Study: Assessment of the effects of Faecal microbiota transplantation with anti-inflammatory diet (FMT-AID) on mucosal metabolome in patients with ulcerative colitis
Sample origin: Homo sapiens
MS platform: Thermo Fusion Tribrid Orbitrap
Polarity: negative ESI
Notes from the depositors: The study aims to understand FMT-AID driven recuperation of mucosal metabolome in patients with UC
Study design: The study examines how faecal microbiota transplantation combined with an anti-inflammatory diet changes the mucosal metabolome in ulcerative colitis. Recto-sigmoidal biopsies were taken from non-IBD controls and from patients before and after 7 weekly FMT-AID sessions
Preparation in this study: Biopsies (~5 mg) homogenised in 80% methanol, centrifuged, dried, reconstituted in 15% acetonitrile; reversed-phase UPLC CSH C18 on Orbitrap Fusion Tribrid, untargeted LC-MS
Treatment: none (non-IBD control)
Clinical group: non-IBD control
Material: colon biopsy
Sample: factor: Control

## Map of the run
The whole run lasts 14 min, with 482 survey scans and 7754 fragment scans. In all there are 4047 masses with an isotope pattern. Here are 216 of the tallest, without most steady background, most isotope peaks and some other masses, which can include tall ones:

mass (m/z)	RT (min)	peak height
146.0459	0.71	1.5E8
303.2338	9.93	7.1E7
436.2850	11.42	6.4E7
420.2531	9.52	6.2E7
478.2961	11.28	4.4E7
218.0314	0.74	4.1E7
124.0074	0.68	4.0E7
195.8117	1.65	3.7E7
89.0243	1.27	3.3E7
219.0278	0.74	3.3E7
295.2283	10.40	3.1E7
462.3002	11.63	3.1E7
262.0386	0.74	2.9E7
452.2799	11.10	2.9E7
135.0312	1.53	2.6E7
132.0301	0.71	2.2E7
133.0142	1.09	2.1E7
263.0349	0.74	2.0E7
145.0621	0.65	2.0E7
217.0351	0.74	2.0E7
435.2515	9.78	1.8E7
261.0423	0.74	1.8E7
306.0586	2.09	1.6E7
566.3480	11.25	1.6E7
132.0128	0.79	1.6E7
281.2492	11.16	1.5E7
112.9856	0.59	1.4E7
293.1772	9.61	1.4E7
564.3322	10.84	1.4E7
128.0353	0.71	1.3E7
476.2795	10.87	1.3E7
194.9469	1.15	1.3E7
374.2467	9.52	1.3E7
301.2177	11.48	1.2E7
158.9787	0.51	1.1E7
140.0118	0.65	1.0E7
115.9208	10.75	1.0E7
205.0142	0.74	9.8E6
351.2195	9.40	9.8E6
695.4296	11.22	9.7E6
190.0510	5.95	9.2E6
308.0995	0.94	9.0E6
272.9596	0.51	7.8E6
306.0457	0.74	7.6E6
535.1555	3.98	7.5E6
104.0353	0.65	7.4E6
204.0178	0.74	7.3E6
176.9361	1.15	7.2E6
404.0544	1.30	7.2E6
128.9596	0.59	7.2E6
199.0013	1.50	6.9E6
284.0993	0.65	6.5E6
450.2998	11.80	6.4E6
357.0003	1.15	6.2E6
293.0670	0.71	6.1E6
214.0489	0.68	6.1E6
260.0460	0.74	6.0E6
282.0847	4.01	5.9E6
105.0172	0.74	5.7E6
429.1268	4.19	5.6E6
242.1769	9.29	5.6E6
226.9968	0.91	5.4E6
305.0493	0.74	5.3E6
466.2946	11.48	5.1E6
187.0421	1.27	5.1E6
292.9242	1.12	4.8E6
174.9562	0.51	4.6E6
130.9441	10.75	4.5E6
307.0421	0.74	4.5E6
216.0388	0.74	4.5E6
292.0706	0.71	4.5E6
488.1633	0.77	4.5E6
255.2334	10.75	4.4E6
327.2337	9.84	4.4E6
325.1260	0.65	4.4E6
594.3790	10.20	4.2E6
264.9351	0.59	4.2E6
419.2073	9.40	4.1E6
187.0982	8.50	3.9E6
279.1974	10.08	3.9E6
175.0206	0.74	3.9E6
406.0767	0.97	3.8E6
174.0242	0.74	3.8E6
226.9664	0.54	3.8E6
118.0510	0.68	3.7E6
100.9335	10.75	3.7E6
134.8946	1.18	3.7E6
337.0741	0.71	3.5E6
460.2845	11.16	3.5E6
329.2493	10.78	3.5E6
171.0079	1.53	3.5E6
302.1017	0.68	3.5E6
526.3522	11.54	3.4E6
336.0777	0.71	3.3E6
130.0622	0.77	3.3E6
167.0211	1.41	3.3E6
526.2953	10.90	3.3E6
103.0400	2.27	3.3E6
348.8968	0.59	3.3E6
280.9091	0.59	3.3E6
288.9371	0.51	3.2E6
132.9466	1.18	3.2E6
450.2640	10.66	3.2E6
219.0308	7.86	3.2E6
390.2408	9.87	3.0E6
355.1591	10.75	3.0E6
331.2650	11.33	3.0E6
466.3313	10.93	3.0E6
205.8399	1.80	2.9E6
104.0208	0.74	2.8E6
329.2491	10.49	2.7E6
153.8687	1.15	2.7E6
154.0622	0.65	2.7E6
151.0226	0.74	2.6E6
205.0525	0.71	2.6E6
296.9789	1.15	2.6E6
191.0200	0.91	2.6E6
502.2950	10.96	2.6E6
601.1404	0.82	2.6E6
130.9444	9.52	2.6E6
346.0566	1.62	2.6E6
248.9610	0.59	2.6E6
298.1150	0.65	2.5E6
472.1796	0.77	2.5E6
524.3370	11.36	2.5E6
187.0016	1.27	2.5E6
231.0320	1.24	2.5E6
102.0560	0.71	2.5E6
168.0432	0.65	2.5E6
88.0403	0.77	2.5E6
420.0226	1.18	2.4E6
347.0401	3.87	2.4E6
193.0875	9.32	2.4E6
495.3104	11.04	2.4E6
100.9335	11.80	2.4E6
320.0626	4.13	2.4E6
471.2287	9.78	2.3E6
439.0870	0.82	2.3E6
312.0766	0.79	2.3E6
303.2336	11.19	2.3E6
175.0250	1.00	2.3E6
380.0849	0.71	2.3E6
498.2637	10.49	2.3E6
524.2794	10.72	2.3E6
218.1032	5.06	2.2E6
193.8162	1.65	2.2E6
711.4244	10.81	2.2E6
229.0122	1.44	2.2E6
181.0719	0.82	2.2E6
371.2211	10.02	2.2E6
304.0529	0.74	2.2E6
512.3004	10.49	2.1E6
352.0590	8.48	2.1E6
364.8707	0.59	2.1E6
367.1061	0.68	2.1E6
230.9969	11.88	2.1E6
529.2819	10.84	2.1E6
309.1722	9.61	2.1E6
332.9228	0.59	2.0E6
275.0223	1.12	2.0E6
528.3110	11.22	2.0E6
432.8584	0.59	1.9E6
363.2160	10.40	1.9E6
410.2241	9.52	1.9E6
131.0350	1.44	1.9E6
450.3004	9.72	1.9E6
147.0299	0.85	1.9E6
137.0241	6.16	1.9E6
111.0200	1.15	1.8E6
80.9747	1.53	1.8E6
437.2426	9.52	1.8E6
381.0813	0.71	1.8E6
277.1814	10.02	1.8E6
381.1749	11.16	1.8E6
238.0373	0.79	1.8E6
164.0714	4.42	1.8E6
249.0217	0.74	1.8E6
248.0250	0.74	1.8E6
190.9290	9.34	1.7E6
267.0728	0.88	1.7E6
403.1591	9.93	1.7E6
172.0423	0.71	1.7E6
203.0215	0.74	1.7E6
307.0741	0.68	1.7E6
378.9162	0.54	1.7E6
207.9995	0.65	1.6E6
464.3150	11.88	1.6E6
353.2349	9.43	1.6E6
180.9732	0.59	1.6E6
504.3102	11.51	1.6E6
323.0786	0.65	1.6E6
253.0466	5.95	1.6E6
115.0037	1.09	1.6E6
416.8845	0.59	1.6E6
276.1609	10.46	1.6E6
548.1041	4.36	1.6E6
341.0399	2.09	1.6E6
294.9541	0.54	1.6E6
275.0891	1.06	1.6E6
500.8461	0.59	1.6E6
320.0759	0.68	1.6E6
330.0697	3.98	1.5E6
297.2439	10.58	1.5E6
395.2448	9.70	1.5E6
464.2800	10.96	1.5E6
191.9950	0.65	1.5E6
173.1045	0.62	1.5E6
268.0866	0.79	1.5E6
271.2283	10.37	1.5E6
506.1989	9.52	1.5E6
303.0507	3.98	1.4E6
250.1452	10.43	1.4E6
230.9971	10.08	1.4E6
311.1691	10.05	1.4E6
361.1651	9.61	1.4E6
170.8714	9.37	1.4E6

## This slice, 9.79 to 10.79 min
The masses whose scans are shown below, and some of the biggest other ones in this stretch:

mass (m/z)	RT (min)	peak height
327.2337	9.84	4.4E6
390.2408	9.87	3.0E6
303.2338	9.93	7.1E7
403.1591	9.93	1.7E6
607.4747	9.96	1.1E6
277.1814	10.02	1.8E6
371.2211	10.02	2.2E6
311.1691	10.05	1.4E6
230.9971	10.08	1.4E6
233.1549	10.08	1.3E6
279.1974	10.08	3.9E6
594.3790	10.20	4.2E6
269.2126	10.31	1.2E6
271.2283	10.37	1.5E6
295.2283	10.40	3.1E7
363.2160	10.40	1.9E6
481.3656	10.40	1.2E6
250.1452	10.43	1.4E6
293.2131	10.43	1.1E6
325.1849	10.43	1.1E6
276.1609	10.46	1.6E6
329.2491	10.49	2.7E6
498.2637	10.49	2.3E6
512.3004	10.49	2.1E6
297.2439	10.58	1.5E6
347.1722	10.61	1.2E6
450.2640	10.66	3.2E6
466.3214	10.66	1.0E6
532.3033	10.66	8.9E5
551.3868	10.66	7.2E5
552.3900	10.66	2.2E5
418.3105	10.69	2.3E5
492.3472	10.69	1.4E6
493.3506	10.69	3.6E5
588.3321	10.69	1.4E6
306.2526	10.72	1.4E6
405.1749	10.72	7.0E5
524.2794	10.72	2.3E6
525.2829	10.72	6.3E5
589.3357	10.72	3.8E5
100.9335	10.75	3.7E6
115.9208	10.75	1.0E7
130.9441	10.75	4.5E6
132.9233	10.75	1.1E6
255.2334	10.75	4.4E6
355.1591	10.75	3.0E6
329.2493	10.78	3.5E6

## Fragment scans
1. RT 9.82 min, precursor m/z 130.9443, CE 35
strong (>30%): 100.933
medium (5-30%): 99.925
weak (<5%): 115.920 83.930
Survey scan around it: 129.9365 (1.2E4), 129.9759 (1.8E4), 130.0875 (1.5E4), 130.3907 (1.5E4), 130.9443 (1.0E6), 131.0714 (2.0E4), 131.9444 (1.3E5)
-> Reads as inorganic or metal-containing ion.

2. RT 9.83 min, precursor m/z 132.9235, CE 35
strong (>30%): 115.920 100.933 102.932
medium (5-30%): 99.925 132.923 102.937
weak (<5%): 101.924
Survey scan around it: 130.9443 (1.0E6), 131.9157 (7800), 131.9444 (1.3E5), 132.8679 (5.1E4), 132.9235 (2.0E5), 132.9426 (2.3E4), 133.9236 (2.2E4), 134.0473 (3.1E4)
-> Reads as inorganic or metal-containing ion.

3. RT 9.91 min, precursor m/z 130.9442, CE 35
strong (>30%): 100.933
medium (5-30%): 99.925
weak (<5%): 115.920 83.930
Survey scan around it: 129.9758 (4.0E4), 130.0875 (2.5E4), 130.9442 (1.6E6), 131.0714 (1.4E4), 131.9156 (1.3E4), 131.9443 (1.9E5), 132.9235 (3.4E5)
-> Reads as inorganic or metal-containing ion.

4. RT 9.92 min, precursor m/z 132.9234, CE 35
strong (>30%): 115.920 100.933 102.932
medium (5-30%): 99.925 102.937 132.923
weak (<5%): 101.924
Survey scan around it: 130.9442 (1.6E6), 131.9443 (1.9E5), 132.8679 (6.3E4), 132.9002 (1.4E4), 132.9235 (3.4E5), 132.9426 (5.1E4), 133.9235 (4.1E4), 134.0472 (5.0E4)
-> Reads as inorganic or metal-containing ion.

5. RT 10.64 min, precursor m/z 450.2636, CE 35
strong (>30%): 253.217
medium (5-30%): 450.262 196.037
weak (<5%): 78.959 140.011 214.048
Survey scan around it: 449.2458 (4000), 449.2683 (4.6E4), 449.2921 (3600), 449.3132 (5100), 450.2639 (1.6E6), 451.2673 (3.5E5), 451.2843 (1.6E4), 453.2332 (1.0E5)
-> Fragments are those of a lysophosphatidylethanolamine. Mass fits LPE 16:1, C21H42NO7P, as [M-H]-.
Peaks:
  m/z 196.037 C5H11NO5P-
  m/z 253.217 C16H29O2- (C5H12NO5P lost)
  m/z 450.262 precursor

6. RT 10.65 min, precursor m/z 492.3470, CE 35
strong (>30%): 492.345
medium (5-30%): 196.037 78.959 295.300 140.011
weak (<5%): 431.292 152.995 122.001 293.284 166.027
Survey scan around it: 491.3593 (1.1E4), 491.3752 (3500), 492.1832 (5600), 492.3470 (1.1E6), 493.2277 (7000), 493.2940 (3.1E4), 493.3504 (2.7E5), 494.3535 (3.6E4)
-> The ion is C25H51NO6P-.
Peaks:
  m/z 78.959 O3P-
  m/z 122.001 C2H5NO3P-
  m/z 140.011 C2H7NO4P-
  m/z 152.995 C3H6O5P-
  m/z 196.037 C5H11NO5P-
  m/z 293.284 C20H37O- (C5H14NO5P lost)
  m/z 295.300 C20H39O- (C5H12NO5P lost)
  m/z 431.292 C23H44O5P- (C2H7NO lost)
  m/z 492.345 precursor

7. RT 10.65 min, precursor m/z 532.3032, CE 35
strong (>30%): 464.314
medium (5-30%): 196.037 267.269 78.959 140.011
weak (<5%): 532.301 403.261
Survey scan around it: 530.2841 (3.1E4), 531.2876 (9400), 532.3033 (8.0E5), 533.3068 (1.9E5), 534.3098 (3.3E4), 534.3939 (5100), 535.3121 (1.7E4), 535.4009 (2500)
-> Tentatively the lipid LPE O-18:1 (C23H48NO6P, [M-H+HCOONa]-). Another ion of the same compound would help confirm this.
Peaks:
  m/z 78.959 O3P-
  m/z 267.269 C18H35O-
  m/z 464.314 C23H47NO6P- (CHNaO2 lost)
  m/z 532.301 precursor

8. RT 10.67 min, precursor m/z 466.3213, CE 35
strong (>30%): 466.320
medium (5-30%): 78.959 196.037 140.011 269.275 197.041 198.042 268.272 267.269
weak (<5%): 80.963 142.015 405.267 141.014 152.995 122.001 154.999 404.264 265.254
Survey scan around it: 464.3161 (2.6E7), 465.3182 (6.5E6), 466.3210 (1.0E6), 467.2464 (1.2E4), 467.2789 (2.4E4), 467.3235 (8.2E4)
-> Ion formula probably C23H47NO6P-. The selected precursor is its M+2 isotope peak.

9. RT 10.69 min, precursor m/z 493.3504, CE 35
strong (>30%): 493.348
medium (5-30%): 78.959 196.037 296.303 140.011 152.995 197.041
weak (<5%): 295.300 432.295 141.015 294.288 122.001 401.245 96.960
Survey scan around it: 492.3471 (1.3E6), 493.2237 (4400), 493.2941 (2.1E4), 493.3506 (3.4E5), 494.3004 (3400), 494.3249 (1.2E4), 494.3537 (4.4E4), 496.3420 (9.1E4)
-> The ion is C25H51NO6P-. The selected precursor is its M+1 isotope peak.

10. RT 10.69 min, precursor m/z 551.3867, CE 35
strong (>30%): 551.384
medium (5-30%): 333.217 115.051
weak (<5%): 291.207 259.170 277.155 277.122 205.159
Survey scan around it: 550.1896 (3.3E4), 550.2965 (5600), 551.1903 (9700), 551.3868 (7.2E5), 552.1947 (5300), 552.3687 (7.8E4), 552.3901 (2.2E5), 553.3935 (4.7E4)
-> Likely Antioxidant 1024, CC(C)(C)c1cc(CCC(=O)NNC(=O)CCc2cc(C(C)(C)C)c(O)c(C(C)(C)C)c2)cc(C(C)(C)C)c1O (C34H52N2O4, [M-H]-).
Candidates for C34H52N2O4 [M-H]-, with the chance of each:
  Antioxidant 1024, CC(C)(C)c1cc(CCC(=O)NNC(=O)CCc2cc(C(C)(C)C)c(O)c(C(C)(C)C)c2)cc(C(C)(C)C)c1O (0.77)
  CCCCc1cc(CCC(=O)NNC(=O)CCc2cc(CCCC)c(O)c(CCCC)c2)cc(CCCC)c1O (0.05)
  CC(C)(C)c1c(O)ccc(CCC(=O)NNC(=O)CCc2ccc(O)c(C(C)(C)C)c2C(C)(C)C)c1C(C)(C)C (0.03)
  none of these (0.15)
Peaks:
  m/z 115.051 C4H7N2O2-
  m/z 259.170 C17H23O2- (*C(=O)CCc1cc(C(C)(C)C)c(O)c(C(C)(C)C)c1)
  m/z 291.207 C17H27N2O2- (*NNC(=O)CCc1cc(C(C)(C)C)c(O)c(C(C)(C)C)c1)
  m/z 333.217 C19H29N2O3- (*CC(=O)NNC(=O)CCc1cc(C(C)(C)C)c(O)c(C(C)(C)C)c1)
  m/z 551.384 precursor

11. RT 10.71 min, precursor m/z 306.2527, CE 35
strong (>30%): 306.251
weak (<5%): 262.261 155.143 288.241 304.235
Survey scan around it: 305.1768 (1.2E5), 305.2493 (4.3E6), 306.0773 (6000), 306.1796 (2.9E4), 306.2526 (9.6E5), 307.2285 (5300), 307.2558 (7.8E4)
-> The ion is C20H33O2-. The selected precursor is its M+1 isotope peak.

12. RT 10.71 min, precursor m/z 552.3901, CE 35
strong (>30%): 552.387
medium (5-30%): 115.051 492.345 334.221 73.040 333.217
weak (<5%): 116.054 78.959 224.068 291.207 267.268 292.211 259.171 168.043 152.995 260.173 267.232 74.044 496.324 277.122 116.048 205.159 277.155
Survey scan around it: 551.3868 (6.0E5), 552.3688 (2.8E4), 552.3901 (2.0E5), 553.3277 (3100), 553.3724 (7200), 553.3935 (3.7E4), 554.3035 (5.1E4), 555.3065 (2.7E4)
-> Likely Antioxidant 1024, CC(C)(C)c1cc(CCC(=O)NNC(=O)CCc2cc(C(C)(C)C)c(O)c(C(C)(C)C)c2)cc(C(C)(C)C)c1O (C34H52N2O4, [M-H]-). The selected precursor is its M+1 isotope peak.

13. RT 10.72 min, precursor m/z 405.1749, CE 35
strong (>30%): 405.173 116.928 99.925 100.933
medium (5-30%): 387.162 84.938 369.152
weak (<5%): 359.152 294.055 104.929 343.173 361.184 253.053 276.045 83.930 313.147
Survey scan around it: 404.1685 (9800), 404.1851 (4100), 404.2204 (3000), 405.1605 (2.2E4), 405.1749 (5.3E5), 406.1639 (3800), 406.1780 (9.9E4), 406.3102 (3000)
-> Mass differences fit H2O to 387.162, 2 H2O to 369.152.

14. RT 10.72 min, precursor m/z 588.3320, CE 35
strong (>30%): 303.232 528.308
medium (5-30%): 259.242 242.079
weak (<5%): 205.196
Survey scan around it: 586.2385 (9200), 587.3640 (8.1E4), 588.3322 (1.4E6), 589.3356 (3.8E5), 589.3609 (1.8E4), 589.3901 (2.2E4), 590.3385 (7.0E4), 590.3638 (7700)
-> Lipid: LPC 20:4 (C28H50NO7P, [M+HCOO]-).
Peaks:
  m/z 242.079 C7H17NO6P-
  m/z 259.242 C19H31-
  m/z 303.232 C20H31O2-
  m/z 528.308 C27H47NO7P- (C2H4O2 lost)

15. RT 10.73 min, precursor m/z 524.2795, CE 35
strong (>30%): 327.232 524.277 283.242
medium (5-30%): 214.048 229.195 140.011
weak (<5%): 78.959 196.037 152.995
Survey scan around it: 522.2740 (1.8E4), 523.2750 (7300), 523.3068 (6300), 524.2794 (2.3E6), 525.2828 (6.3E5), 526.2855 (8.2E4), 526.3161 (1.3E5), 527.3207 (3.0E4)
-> [M-H]- of LPE 22:6, C27H44NO7P (rule-based lipid annotation). The chain is known only by its carbons and double bonds.
Peaks:
  m/z 78.959 O3P-
  m/z 140.011 C2H7NO4P-
  m/z 196.037 C5H11NO5P-
  m/z 214.048 C5H13NO6P-
  m/z 229.195 C17H25-
  m/z 283.242 C21H31-
  m/z 327.232 C22H31O2- (C5H12NO5P lost)
  m/z 524.277 precursor

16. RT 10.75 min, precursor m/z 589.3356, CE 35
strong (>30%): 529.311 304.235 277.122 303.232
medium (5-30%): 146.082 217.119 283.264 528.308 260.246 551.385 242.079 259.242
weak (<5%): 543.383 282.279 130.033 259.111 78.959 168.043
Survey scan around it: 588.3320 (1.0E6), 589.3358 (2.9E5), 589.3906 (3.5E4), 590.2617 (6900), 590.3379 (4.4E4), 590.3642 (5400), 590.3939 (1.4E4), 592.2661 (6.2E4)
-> The ion is C29H51NO9P-. The selected precursor is its M+1 isotope peak.

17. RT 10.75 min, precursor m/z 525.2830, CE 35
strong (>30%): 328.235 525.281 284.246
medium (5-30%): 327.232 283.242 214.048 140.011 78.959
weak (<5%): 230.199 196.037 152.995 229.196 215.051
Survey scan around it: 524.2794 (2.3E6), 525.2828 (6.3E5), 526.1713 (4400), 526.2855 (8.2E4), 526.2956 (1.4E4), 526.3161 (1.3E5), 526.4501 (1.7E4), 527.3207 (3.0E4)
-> The ion is C27H43NO7P-. The selected precursor is its M+1 isotope peak.

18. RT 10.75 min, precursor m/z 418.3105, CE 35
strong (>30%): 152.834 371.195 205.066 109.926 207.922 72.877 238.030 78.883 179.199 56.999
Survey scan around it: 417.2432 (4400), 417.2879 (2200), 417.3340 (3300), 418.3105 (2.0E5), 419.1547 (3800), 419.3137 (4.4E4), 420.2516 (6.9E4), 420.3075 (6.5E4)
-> The ion is C22H45NO4P-. Another ion of the same compound would help confirm this. Much of the strong signal is not assigned to this ion.

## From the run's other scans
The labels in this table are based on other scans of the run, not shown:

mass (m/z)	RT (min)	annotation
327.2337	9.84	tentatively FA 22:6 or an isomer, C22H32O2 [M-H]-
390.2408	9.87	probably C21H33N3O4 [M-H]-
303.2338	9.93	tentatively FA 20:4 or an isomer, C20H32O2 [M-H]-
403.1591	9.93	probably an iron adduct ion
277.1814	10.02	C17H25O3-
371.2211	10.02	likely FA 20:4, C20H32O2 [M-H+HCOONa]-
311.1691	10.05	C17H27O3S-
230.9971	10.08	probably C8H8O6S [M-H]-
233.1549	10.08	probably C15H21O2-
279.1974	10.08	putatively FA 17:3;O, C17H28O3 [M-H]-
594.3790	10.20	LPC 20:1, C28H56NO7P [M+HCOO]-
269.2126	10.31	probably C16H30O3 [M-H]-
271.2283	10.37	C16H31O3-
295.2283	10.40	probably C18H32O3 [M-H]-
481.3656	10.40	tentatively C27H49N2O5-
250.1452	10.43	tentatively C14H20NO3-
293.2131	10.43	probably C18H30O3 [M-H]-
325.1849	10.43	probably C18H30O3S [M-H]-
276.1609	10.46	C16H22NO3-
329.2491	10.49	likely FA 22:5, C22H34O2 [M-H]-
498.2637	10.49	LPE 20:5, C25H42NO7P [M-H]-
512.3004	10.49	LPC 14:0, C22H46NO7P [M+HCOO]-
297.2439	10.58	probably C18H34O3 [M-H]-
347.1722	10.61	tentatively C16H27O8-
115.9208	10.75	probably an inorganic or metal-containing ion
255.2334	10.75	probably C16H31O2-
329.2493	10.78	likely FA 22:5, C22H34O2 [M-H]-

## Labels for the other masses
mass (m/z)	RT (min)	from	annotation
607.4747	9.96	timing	probably [2M-H]- of the molecule that gives 371.2211 (likely FA 20:4)
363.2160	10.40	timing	probably [M-H+HCOONa]- of the molecule that gives 295.2283 (C18H32O3)
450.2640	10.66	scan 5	LPE 16:1, C21H42NO7P [M-H]-
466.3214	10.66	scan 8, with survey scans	probably an isotope peak of 464.3160
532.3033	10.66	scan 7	tentatively LPE O-18:1, C23H48NO6P [M-H+HCOONa]-
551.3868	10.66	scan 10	likely Antioxidant 1024, C34H52N2O4 [M-H]-, usually a lab contaminant
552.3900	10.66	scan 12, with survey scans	probably an isotope peak of 551.3868
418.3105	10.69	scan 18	probably C22H45NO4P- (the spectrum may be mixed)
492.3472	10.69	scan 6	C25H51NO6P-
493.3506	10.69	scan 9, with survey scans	probably an isotope peak of 492.3472
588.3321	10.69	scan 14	LPC 20:4, C28H50NO7P [M+HCOO]-
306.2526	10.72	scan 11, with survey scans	probably an isotope peak of 305.2492
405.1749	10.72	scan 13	unlabelled
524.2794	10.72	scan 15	LPE 22:6, C27H44NO7P [M-H]-
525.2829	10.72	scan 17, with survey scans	probably an isotope peak of 524.2794
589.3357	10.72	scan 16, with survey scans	probably an isotope peak of 588.3321
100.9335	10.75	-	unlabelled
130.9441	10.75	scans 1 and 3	probably an inorganic or metal-containing ion
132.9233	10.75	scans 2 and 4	probably an inorganic or metal-containing ion
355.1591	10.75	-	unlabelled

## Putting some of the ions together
- At 10.02 min, 2 masses probably come from one molecule, likely FA 20:4 (C20H32O2): 371.2211 [M-H+HCOONa]- and 607.4747 [2M-H]-.
- At 10.40 min, 2 masses probably come from one molecule, C18H32O3: 295.2283 [M-H]- and 363.2160 [M-H+HCOONa]-.